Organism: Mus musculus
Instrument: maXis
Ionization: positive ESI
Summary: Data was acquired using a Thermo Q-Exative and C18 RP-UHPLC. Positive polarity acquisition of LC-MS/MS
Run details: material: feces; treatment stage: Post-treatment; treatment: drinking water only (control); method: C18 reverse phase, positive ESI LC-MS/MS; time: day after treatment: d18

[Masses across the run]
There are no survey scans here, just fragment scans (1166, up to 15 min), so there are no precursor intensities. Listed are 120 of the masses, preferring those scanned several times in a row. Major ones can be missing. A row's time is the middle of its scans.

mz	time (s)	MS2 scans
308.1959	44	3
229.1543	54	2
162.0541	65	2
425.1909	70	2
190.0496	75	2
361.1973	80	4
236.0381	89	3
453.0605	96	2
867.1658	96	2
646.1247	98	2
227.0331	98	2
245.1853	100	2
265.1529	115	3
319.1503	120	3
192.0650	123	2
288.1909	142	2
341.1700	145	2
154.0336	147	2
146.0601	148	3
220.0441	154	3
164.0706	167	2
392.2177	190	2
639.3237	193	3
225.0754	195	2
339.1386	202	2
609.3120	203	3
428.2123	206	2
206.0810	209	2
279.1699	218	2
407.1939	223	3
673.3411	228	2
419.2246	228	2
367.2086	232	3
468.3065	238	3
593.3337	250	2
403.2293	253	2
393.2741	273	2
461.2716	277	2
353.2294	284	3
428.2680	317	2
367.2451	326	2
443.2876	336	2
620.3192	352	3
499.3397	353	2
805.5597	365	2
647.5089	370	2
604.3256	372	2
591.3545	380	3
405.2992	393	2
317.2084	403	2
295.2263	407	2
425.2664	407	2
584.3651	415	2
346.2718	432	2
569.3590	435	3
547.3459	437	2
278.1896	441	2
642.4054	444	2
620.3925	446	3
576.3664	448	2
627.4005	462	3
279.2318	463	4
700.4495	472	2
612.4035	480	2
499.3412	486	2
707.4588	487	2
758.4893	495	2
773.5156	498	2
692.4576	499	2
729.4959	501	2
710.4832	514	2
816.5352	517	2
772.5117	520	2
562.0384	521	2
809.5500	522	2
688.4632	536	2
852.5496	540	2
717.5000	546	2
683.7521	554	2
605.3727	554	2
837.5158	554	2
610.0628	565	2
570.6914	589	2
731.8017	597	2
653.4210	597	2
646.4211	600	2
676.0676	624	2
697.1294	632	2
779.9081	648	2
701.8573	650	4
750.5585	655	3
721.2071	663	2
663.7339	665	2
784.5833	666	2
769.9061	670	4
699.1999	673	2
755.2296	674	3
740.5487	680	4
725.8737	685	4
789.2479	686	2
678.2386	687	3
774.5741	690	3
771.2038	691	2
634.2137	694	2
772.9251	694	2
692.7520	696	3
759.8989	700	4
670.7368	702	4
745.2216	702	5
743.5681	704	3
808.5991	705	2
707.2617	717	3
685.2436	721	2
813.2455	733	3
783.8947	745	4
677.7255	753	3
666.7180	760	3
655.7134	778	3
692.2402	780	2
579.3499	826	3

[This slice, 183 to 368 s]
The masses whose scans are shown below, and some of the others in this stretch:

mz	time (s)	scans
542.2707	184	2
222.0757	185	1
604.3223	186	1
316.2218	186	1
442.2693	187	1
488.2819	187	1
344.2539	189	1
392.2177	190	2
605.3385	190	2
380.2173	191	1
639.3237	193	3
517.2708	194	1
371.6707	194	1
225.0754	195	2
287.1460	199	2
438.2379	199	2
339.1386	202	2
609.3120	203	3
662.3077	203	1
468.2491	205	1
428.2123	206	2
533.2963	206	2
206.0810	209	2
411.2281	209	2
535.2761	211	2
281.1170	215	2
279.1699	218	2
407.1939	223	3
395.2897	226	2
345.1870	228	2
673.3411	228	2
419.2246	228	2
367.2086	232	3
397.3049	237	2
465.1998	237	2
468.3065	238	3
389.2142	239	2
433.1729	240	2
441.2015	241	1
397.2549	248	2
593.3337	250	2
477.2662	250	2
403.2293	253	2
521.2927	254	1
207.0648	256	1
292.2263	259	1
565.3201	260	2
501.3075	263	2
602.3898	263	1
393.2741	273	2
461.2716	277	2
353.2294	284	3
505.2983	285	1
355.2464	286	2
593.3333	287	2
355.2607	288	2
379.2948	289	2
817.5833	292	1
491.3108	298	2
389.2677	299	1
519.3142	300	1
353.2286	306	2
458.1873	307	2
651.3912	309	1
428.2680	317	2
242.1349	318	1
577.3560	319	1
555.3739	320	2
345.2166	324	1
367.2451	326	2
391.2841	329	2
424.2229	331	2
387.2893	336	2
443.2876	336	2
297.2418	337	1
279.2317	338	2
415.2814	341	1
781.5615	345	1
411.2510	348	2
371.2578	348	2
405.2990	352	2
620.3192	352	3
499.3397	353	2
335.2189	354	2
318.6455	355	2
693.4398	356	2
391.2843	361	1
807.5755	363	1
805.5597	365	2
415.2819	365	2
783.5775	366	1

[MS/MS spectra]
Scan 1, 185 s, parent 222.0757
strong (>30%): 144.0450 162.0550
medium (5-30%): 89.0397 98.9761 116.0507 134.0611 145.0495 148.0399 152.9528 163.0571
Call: C11H12NO4+; most likely C11H11NO4 as [M+H]+. No structure assigned. Confidence 0.80.
Peak formulas, by exact mass: 144.0450 C9H6NO+; 148.0399 C8H6NO2+; 162.0550 C9H8NO2+

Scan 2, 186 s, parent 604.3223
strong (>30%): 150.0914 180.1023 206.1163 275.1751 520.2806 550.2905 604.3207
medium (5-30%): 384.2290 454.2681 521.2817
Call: Formula candidates: C31H46N3O9+ 0.23. Losses from the precursor: 3 H2O to 550.2905.

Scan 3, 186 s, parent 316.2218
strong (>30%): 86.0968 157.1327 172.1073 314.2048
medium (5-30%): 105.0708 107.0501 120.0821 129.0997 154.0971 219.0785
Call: Formula candidates: C15H30N3O4+ 0.19. Low-mass fragments fit 107.0501 C7H7O+, 105.0708 C8H9+, 86.0968 C5H12N+.

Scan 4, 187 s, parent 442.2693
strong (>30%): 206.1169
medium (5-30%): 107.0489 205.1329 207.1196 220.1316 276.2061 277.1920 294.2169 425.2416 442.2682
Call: C25H36N3O4+; most likely C25H35N3O4 as [M+H]+. No structure assigned. Confidence 0.85. Class: Phenols.
Candidates for C25H35N3O4 [M+H]+, with the chance of each: NCCCCN(CCCNC(=O)CCc1ccc(O)cc1)C(=O)CCc1ccc(O)cc1 (in silico), p=0.11; O=C(CCc1ccc(O)cc1)NCCCCNCCCNC(=O)CCc1ccc(O)cc1 (in silico), p=0.05; something else, p=0.84
Peak formulas, by exact mass: 107.0489 C7H7O+; 205.1329 C12H17N2O+; 206.1169 C12H16NO2+; 220.1316 C13H18NO2+; 276.2061 C16H26N3O+; 277.1920 C16H25N2O2+; 294.2169 C16H28N3O2+; 425.2416 C25H33N2O4+; 442.2682 precursor

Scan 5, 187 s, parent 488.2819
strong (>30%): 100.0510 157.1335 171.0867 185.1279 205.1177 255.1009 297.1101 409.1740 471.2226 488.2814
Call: Low-mass fragments fit 171.0867 C6H11N4O2+.

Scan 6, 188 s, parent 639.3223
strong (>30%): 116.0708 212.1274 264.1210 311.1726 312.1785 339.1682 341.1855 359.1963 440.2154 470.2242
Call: C30H47N4O11+; most likely C30H46N4O11 as [M+H]+. No structure assigned. Confidence 0.87.
Candidates for C30H46N4O11 [M+H]+, with the chance of each: CC(C)CC(NC(=O)C(Cc1ccccc1)NCC(=O)C(O)C(O)C(O)CO)C(=O)NC(C(=O)N1CCCC1C(=O)O)C(C)O (in silico), p=0.15; something else, p=0.85
Peak formulas, by exact mass: 116.0708 C5H10NO2+; 212.1274 C11H18NO3+; 339.1682 C20H23N2O3+; 341.1855 C20H25N2O3+; 359.1963 C20H27N2O4+

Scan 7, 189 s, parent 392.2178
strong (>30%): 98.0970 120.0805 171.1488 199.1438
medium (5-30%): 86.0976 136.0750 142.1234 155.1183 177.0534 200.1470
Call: Tentative composition C20H30N3O5+. Confidence 0.62.
Peak formulas, by exact mass: 98.0970 C6H12N+; 120.0805 C8H10N+; 136.0750 C8H10NO+; 142.1234 C8H16NO+; 155.1183 C8H15N2O+; 171.1488 C9H19N2O+; 177.0534 C10H9O3+; 199.1438 C10H19N2O2+

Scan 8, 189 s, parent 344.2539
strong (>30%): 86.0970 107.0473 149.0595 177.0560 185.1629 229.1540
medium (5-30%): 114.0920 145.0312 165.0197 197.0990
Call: Composition C17H34N3O4+; not identified further. A better scan would help confirm this.

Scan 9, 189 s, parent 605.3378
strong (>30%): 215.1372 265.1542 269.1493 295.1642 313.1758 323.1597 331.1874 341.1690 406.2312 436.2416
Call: C27H49N4O11+; most likely C27H48N4O11 as [M+H]+. No structure assigned. Confidence 0.89. Class: Carboxylic acids and derivatives.
Peak formulas, by exact mass: 215.1372 C10H19N2O3+; 265.1542 C14H21N2O3+; 269.1493 C13H21N2O4+; 295.1642 C15H23N2O4+; 313.1758 C15H25N2O5+; 323.1597 C16H23N2O5+; 341.1690 C16H25N2O6+

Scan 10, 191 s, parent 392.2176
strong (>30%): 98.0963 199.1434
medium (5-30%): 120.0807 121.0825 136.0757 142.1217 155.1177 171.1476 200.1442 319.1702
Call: Tentative composition C20H30N3O5+. A better scan would help confirm this. Confidence 0.78.
Peak formulas, by exact mass: 98.0963 C6H12N+; 120.0807 C8H10N+; 136.0757 C8H10NO+; 142.1217 C8H16NO+; 155.1177 C8H15N2O+; 199.1434 C10H19N2O2+

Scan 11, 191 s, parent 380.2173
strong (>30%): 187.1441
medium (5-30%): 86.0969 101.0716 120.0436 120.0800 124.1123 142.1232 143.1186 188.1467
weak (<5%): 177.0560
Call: [M+H]+ of C19H29N3O5; a weak lead is Thr-Ile-Phe, CCC(C)C(NC(=O)C(N)C(C)O)C(=O)NC(Cc1ccccc1)C(=O)O or something close to it. Confidence 0.52. Class: Polypeptides.
Candidates for C19H29N3O5 [M+H]+, with the chance of each: Thr-Ile-Phe, CCC(C)C(NC(=O)C(N)C(C)O)C(=O)NC(Cc1ccccc1)C(=O)O, p=0.08; Ile-Thr-Phe, CCC(C)C(N)C(=O)NC(C(=O)NC(Cc1ccccc1)C(=O)O)C(C)O, p=0.05; Leu-Thr-Phe, CC(C)CC(N)C(=O)NC(C(=O)NC(Cc1ccccc1)C(=O)O)C(C)O, p=0.04; Thr-Leu-Phe, CC(C)CC(NC(=O)C(N)C(C)O)C(=O)NC(Cc1ccccc1)C(=O)O, p=0.04; something else, p=0.79
Peak formulas, by exact mass: 86.0969 C5H12N+; 101.0716 C4H9N2O+; 120.0436 C7H6NO+; 120.0800 C8H10N+; 124.1123 C8H14N+; 142.1232 C8H16NO+; 143.1186 C7H15N2O+; 187.1441 C9H19N2O2+

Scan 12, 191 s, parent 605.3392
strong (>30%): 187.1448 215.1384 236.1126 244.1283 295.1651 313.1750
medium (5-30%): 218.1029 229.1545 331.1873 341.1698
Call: Tentative composition C27H49N4O11+. Confidence 0.65.
Peak formulas, by exact mass: 187.1448 C9H19N2O2+; 215.1384 C10H19N2O3+; 218.1029 C9H16NO5+; 229.1545 C11H21N2O3+; 236.1126 C9H18NO6+; 244.1283 C10H18N3O4+; 295.1651 C15H23N2O4+; 313.1750 C15H25N2O5+; 341.1698 C16H25N2O6+

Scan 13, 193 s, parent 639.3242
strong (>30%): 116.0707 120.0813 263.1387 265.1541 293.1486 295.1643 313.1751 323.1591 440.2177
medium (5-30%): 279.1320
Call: C30H47N4O11+; most likely C30H46N4O11 as [M+H]+. No structure assigned. Confidence 0.71.
Candidates for C30H46N4O11 [M+H]+, with the chance of each: CC(C)CC(NC(=O)C(NCC(=O)C(O)C(O)C(O)CO)C(C)O)C(=O)NC(Cc1ccccc1)C(=O)N1CCCC1C(=O)O (in silico), p=0.11; CCC(C)C(NC(=O)C(NCC(=O)C(O)C(O)C(O)CO)C(C)O)C(=O)NC(Cc1ccccc1)C(=O)N1CCCC1C(=O)O (in silico), p=0.06; something else, p=0.83
Peak formulas, by exact mass: 116.0707 C5H10NO2+; 120.0813 C8H10N+; 263.1387 C14H19N2O3+; 265.1541 C14H21N2O3+; 279.1320 C14H19N2O4+; 293.1486 C15H21N2O4+; 295.1643 C15H23N2O4+; 313.1751 C15H25N2O5+; 323.1591 C16H23N2O5+; 440.2177 C26H32O6+•

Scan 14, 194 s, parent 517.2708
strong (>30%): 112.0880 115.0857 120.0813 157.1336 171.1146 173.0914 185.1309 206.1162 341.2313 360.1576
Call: Low-mass fragments fit 173.0914 C7H13N2O3+, 120.0813 C8H10N+, 115.0857 C5H11N2O+.

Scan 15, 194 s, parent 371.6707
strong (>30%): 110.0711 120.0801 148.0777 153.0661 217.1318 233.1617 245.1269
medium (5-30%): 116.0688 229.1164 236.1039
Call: Low-mass fragments fit 120.0801 C8H10N+.

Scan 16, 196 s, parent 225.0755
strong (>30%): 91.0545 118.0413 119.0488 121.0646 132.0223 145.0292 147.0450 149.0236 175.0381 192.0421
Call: [M+H]+ of C11H12O5; a weak lead is Sinapic acid, COc1cc(C=CC(=O)O)cc(OC)c1O or something close to it. Much of the strong signal is not assigned to this ion.

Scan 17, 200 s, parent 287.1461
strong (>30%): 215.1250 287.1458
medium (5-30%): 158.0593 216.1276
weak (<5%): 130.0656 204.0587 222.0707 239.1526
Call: C12H24NaO6+; most likely C12H24O6 as [M+Na]+. No structure assigned. Confidence 0.91. Class: Carboxylic acids and derivatives. A better scan would help confirm this.
Candidates for C12H24O6 [M+Na]+, with the chance of each: 3-[2-[2-(2-propoxyethoxy)ethoxy]ethoxy]propanoic acid, CCCOCCOCCOCCOCCC(=O)O, p=0.25; CC(O)COC(C)COC(C)COC(C)C(=O)O (in silico), p=0.04; CC(C)OCCOCCOCCOCCC(=O)O, p=0.03; something else, p=0.68
Peak formulas, by exact mass: 215.1250 C9H20NaO4+; 287.1458 precursor

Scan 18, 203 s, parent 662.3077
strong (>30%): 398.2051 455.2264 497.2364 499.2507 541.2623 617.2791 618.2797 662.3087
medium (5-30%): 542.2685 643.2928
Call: Formula candidates: C41H44NO7+ 0.28.

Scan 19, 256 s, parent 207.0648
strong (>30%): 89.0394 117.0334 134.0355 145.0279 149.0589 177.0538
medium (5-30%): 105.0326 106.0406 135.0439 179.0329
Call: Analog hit: IsoFerulic acid | COc1ccc(C=CC(=O)O)cc1O | [M+H]+ | delta +12.0000 | +C. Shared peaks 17, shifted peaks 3. Likely C11H10O4, observed as [M+H]+. Treat the relationship as a lead only.
Peak formulas, by exact mass: 89.0394 C7H5+; 105.0326 C7H5O+; 117.0334 C8H5O+; 134.0355 C8H6O2+•; 135.0439 C8H7O2+; 145.0279 C9H5O2+; 149.0589 C9H9O2+; 177.0538 C10H9O3+

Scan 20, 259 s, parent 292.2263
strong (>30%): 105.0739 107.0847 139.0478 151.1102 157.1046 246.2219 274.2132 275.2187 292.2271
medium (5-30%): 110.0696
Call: C18H30NO2+; most likely C18H29NO2 as [M+H]+. No structure assigned. Much of the strong signal is not assigned to this ion.

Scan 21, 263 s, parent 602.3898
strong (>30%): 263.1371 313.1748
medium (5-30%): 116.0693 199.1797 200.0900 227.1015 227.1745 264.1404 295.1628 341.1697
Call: C32H52N5O6+; most likely C32H51N5O6 as [M+H]+. No structure assigned. Confidence 0.95. Class: Polypeptides.
Peak formulas, by exact mass: 199.1797 C11H23N2O+; 227.1015 C10H15N2O4+; 227.1745 C12H23N2O2+; 313.1748 C15H25N2O5+; 341.1697 C16H25N2O6+

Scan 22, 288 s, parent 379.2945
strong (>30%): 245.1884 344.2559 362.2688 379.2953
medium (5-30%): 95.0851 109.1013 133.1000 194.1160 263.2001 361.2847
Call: Composition C22H39N2O3+; not identified further. Confidence 0.94.
Peak formulas, by exact mass: 95.0851 C7H11+; 109.1013 C8H13+; 133.1000 C10H13+; 194.1160 C11H16NO2+; 245.1884 C17H25O+; 263.2001 C17H27O2+; 344.2559 C22H34NO2+; 361.2847 C22H37N2O2+; 362.2688 C22H36NO3+; 379.2953 precursor

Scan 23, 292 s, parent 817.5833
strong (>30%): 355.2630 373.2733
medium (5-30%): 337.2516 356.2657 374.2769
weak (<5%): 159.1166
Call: Composition C48H81O10+; not identified further. Confidence 1.00. Class: Steroids and steroid derivatives.
Peak formulas, by exact mass: 159.1166 C12H15+; 337.2516 C24H33O+; 355.2630 C24H35O2+; 373.2733 C24H37O3+

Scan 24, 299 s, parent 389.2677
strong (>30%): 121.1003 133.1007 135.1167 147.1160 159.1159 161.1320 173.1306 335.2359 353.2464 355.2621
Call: Composition C24H37O4+; not identified further. Confidence 0.99.
Peak formulas, by exact mass: 121.1003 C9H13+; 133.1007 C10H13+; 135.1167 C10H15+; 147.1160 C11H15+; 159.1159 C12H15+; 161.1320 C12H17+; 335.2359 C24H31O+; 353.2464 C24H33O2+

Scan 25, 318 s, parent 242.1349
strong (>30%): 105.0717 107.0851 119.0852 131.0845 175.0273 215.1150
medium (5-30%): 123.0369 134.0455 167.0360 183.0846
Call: Unknown.

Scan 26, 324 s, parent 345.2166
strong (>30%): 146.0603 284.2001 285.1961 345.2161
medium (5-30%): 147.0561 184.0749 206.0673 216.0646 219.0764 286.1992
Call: C20H29N2O3+; most likely C20H28N2O3 as [M+H]+. No structure assigned. Confidence 0.83.
Peak formulas, by exact mass: 146.0603 C9H8NO+; 147.0561 C8H7N2O+; 184.0749 C12H10NO+; 206.0673 C10H10N2O3+•; 216.0646 C12H10NO3+; 219.0764 C11H11N2O3+; 284.2001 C19H26NO+; 285.1961 C18H25N2O+; 345.2161 precursor

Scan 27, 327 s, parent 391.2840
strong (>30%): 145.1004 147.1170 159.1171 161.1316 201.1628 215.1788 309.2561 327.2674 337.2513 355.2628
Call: [M+H]+ of 12-Ketolithocholic acid (C24H38O4); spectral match. CC(CCC(=O)O)C1CCC2C3CCC4CC(O)CCC4(C)C3CC(=O)C12C.
Peak formulas, by exact mass: 145.1004 C11H13+; 147.1170 C11H15+; 159.1171 C12H15+; 161.1316 C12H17+; 201.1628 C15H21+; 215.1788 C16H23+; 309.2561 C23H33+; 327.2674 C23H35O+; 337.2513 C24H33O+; 355.2628 C24H35O2+

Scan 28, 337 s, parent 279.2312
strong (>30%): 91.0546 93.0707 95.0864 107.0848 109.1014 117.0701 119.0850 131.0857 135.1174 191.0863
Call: Composition C18H31O2+; not identified further. Confidence 1.00.
Peak formulas, by exact mass: 91.0546 C7H7+; 93.0707 C7H9+; 95.0864 C7H11+; 107.0848 C8H11+; 109.1014 C8H13+; 117.0701 C9H9+; 119.0850 C9H11+; 131.0857 C10H11+; 135.1174 C10H15+

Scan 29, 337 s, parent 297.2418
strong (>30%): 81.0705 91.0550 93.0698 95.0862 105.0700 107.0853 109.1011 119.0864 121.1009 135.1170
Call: Composition C18H33O3+; not identified further. Confidence 1.00.
Peak formulas, by exact mass: 81.0705 C6H9+; 91.0550 C7H7+; 93.0698 C7H9+; 95.0862 C7H11+; 105.0700 C8H9+; 107.0853 C8H11+; 109.1011 C8H13+; 119.0864 C9H11+; 121.1009 C9H13+; 135.1170 C10H15+

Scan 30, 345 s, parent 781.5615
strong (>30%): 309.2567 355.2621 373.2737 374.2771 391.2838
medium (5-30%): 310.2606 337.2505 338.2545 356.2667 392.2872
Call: Composition C48H77O8+; not identified further. Confidence 1.00. Class: Steroids and steroid derivatives.
Peak formulas, by exact mass: 309.2567 C23H33+; 337.2505 C24H33O+; 355.2621 C24H35O2+; 373.2737 C24H37O3+; 391.2838 C24H39O4+

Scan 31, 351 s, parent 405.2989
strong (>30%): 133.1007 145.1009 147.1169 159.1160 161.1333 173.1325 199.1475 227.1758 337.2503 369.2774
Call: Composition C25H41O4+; not identified further. Confidence 1.00.
Peak formulas, by exact mass: 133.1007 C10H13+; 145.1009 C11H13+; 147.1169 C11H15+; 159.1160 C12H15+; 161.1333 C12H17+; 173.1325 C13H17+; 199.1475 C15H19+; 337.2503 C24H33O+; 369.2774 C25H37O2+

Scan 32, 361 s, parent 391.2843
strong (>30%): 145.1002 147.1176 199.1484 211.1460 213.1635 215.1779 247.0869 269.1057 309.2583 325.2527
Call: Composition C24H39O4+; not identified further. Confidence 1.00.
Candidates for C24H38O4 [M+H]+, with the chance of each: 3a,7k-chenodeoxy-cholic-acid, CC(CCC(=O)O)C1CCC2C3C(=O)CC4CC(O)CCC4(C)C3CCC12C, p=0.04; 7beta-Hydroxy-12-oxo-5beta-cholan-24-oic Acid, CC(CCC(=O)O)C1CCC2C3C(O)CC4CCCCC4(C)C3CC(=O)C12C, p=0.03; 12alpha-hydroxy-3-oxo-5beta-cholan-24-oate, CC(CCC(=O)O)C1CCC2C3CCC4CC(=O)CCC4(C)C3CC(O)C12C, p=0.03; something else, p=0.90
Peak formulas, by exact mass: 145.1002 C11H13+; 147.1176 C11H15+; 199.1484 C15H19+; 213.1635 C16H21+; 215.1779 C16H23+; 309.2583 C23H33+; 325.2527 C23H33O+

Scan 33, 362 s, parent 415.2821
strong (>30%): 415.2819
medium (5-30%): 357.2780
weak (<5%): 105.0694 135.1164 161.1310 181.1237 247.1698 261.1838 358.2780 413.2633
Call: [M+Na]+ of C24H40O4. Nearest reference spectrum Deoxycholic acid, CC(CCC(=O)O)C1CCC2C3CCC4CC(O)CCC4(C)C3CC(O)C12C; the fit is partial, so an isomer is as likely. Alternative with the same formula: CC(CCC(=O)O)C1CCC2C3CCC4C(O)C(O)CCC4(C)C3CCC12C.
Peak formulas, by exact mass: 105.0694 C8H9+; 135.1164 C10H15+; 161.1310 C12H17+; 247.1698 C16H23O2+; 415.2819 precursor

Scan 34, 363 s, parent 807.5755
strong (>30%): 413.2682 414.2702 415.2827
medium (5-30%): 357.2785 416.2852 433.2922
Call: Appears at about the same time as scan 33, and together they fit one molecule, C24H40O4, as [M+Na]+ there and [2M+Na]+ here. So this ion is probably C48H80NaO8+.
Peak formulas, by exact mass: 357.2785 C24H37O2+

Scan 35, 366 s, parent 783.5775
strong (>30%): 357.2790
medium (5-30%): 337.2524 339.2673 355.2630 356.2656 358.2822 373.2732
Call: [M+H]+ of C48H78O8; a weak lead is CC(CCC(=O)O)C1CCC2C3C(O)CC4CC(OC(=O)CCC(C)C5CCC6C7C(O)CC8CC(O)CCC8(C)C7CC(O)C56C)CCC4(C)C3CCC12C or something close to it. Confidence 0.52.
Candidates for C48H78O8 [M+H]+, with the chance of each: CC(CCC(=O)O)C1CCC2C3C(O)CC4CC(OC(=O)CCC(C)C5CCC6C7C(O)CC8CC(O)CCC8(C)C7CC(O)C56C)CCC4(C)C3CCC12C, p=0.38; CC(CCC(=O)OC1CCC2(C)C(C1)CC(O)C1C2CC(O)C2(C)C(C(C)CCC(=O)O)CCC12)C1CCC2C3CCC4CC(O)CCC4(C)C3CC(O)C12C, p=0.10; CC(CCC(=O)OC1CCC2(C)C(C1)CC(O)C1C2CC(O)C2(C)C(C(C)CCC(=O)O)CCC12)C1CCC2C3C(O)CC4CC(O)CCC4(C)C3CCC12C, p=0.07; something else, p=0.45
Peak formulas, by exact mass: 337.2524 C24H33O+; 339.2673 C24H35O+; 355.2630 C24H35O2+; 357.2790 C24H37O2+; 373.2732 C24H37O3+

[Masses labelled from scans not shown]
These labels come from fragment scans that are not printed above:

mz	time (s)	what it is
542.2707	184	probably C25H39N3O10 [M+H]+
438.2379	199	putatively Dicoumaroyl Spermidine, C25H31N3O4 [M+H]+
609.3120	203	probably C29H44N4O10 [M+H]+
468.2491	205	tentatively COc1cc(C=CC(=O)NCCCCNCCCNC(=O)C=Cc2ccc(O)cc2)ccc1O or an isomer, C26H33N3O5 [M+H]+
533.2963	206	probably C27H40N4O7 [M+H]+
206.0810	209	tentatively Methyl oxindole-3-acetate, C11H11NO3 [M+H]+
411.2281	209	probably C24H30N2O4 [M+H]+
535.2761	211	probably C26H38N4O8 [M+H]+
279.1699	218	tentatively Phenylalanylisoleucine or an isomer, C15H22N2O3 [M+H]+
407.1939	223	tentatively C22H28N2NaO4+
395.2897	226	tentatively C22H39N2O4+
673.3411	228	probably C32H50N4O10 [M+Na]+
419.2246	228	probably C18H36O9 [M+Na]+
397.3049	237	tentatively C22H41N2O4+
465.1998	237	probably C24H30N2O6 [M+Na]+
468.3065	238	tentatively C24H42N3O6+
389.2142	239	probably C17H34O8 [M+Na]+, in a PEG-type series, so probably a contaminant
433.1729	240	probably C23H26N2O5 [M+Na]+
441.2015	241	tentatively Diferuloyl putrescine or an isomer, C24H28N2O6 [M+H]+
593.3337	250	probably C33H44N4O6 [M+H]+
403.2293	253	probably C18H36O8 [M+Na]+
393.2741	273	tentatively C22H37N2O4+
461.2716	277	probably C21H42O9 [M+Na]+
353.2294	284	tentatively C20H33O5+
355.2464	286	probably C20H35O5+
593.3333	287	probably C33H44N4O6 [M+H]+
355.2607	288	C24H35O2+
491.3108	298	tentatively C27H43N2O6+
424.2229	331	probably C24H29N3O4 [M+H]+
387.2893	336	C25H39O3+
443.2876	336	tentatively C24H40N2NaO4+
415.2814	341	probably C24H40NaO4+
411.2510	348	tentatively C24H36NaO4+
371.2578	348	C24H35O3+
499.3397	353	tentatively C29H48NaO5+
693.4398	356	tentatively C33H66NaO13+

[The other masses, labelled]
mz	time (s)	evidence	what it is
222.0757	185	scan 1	probably C11H11NO4 [M+H]+
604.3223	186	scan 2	no label
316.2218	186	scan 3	no label
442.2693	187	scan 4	probably C25H35N3O4 [M+H]+
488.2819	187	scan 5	no label
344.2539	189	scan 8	probably C17H34N3O4+
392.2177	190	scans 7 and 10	tentatively C20H30N3O5+
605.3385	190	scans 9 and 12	probably C27H48N4O11 [M+H]+
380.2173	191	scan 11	tentatively Thr-Ile-Phe or an isomer, C19H29N3O5 [M+H]+
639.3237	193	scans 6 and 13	probably C30H46N4O11 [M+H]+
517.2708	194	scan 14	no label
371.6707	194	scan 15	no label
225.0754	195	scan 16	tentatively Sinapic acid or an isomer, C11H12O5 [M+H]+ (the spectrum may be mixed)
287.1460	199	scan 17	probably C12H24O6 [M+Na]+
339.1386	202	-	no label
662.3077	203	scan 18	no label
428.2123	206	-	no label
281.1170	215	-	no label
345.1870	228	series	probably a PEG-type polymer or detergent, one of a series 44.026 Da apart in neutral mass
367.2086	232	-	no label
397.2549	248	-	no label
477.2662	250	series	probably a PEG-type polymer or detergent, one of a series 44.026 Da apart in neutral mass
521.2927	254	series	probably a PEG-type polymer or detergent, one of a series 44.026 Da apart in neutral mass
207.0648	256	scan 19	probably C11H10O4 [M+H]+
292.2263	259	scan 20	probably C18H29NO2 [M+H]+ (the spectrum may be mixed)
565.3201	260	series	probably a PEG-type polymer or detergent, one of a series 44.026 Da apart in neutral mass
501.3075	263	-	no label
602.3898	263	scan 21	probably C32H51N5O6 [M+H]+
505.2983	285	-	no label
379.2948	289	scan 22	C22H39N2O3+
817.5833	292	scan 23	C48H81O10+
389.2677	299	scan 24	C24H37O4+
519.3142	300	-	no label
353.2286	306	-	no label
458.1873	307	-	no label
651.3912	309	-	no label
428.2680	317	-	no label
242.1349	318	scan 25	no label
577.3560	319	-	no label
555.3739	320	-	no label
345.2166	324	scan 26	probably C20H28N2O3 [M+H]+
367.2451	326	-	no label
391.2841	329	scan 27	putatively 12-Ketolithocholic acid, C24H38O4 [M+H]+
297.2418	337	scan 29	C18H33O3+
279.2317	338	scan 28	C18H31O2+
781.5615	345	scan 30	C48H77O8+
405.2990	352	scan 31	C25H41O4+
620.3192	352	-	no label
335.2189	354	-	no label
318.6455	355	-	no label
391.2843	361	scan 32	C24H39O4+
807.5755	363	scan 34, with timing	probably [2M+Na]+ of the molecule that gives 415.2819 (tentatively Deoxycholic acid or an isomer)
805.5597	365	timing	probably [M+Na]+ of the molecule that gives 783.5775 (C48H78O8)
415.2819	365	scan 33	tentatively Deoxycholic acid or an isomer, C24H40O4 [M+Na]+
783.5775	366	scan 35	tentatively CC(CCC(=O)O)C1CCC2C3C(O)CC4CC(OC(=O)CCC(C)C5CCC6C7C(O)CC8CC(O)CCC8(C)C7CC(O)C56C)CCC4(C)C3CCC12C or an isomer, C48H78O8 [M+H]+

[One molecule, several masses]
- At 365 s, 2 masses probably come from one molecule, tentatively Deoxycholic acid or an isomer (C24H40O4): 415.2819 [M+Na]+ and 807.5755 [2M+Na]+.
- At 366 s, 2 masses probably come from one molecule, tentatively CC(CCC(=O)O)C1CCC2C3C(O)CC4CC(OC(=O)CCC(C)C5CCC6C7C(O)CC8CC(O)CCC8(C)C7CC(O)C56C)CCC4(C)C3CCC12C or an isomer (C48H78O8): 783.5775 [M+H]+ and 805.5597 [M+Na]+.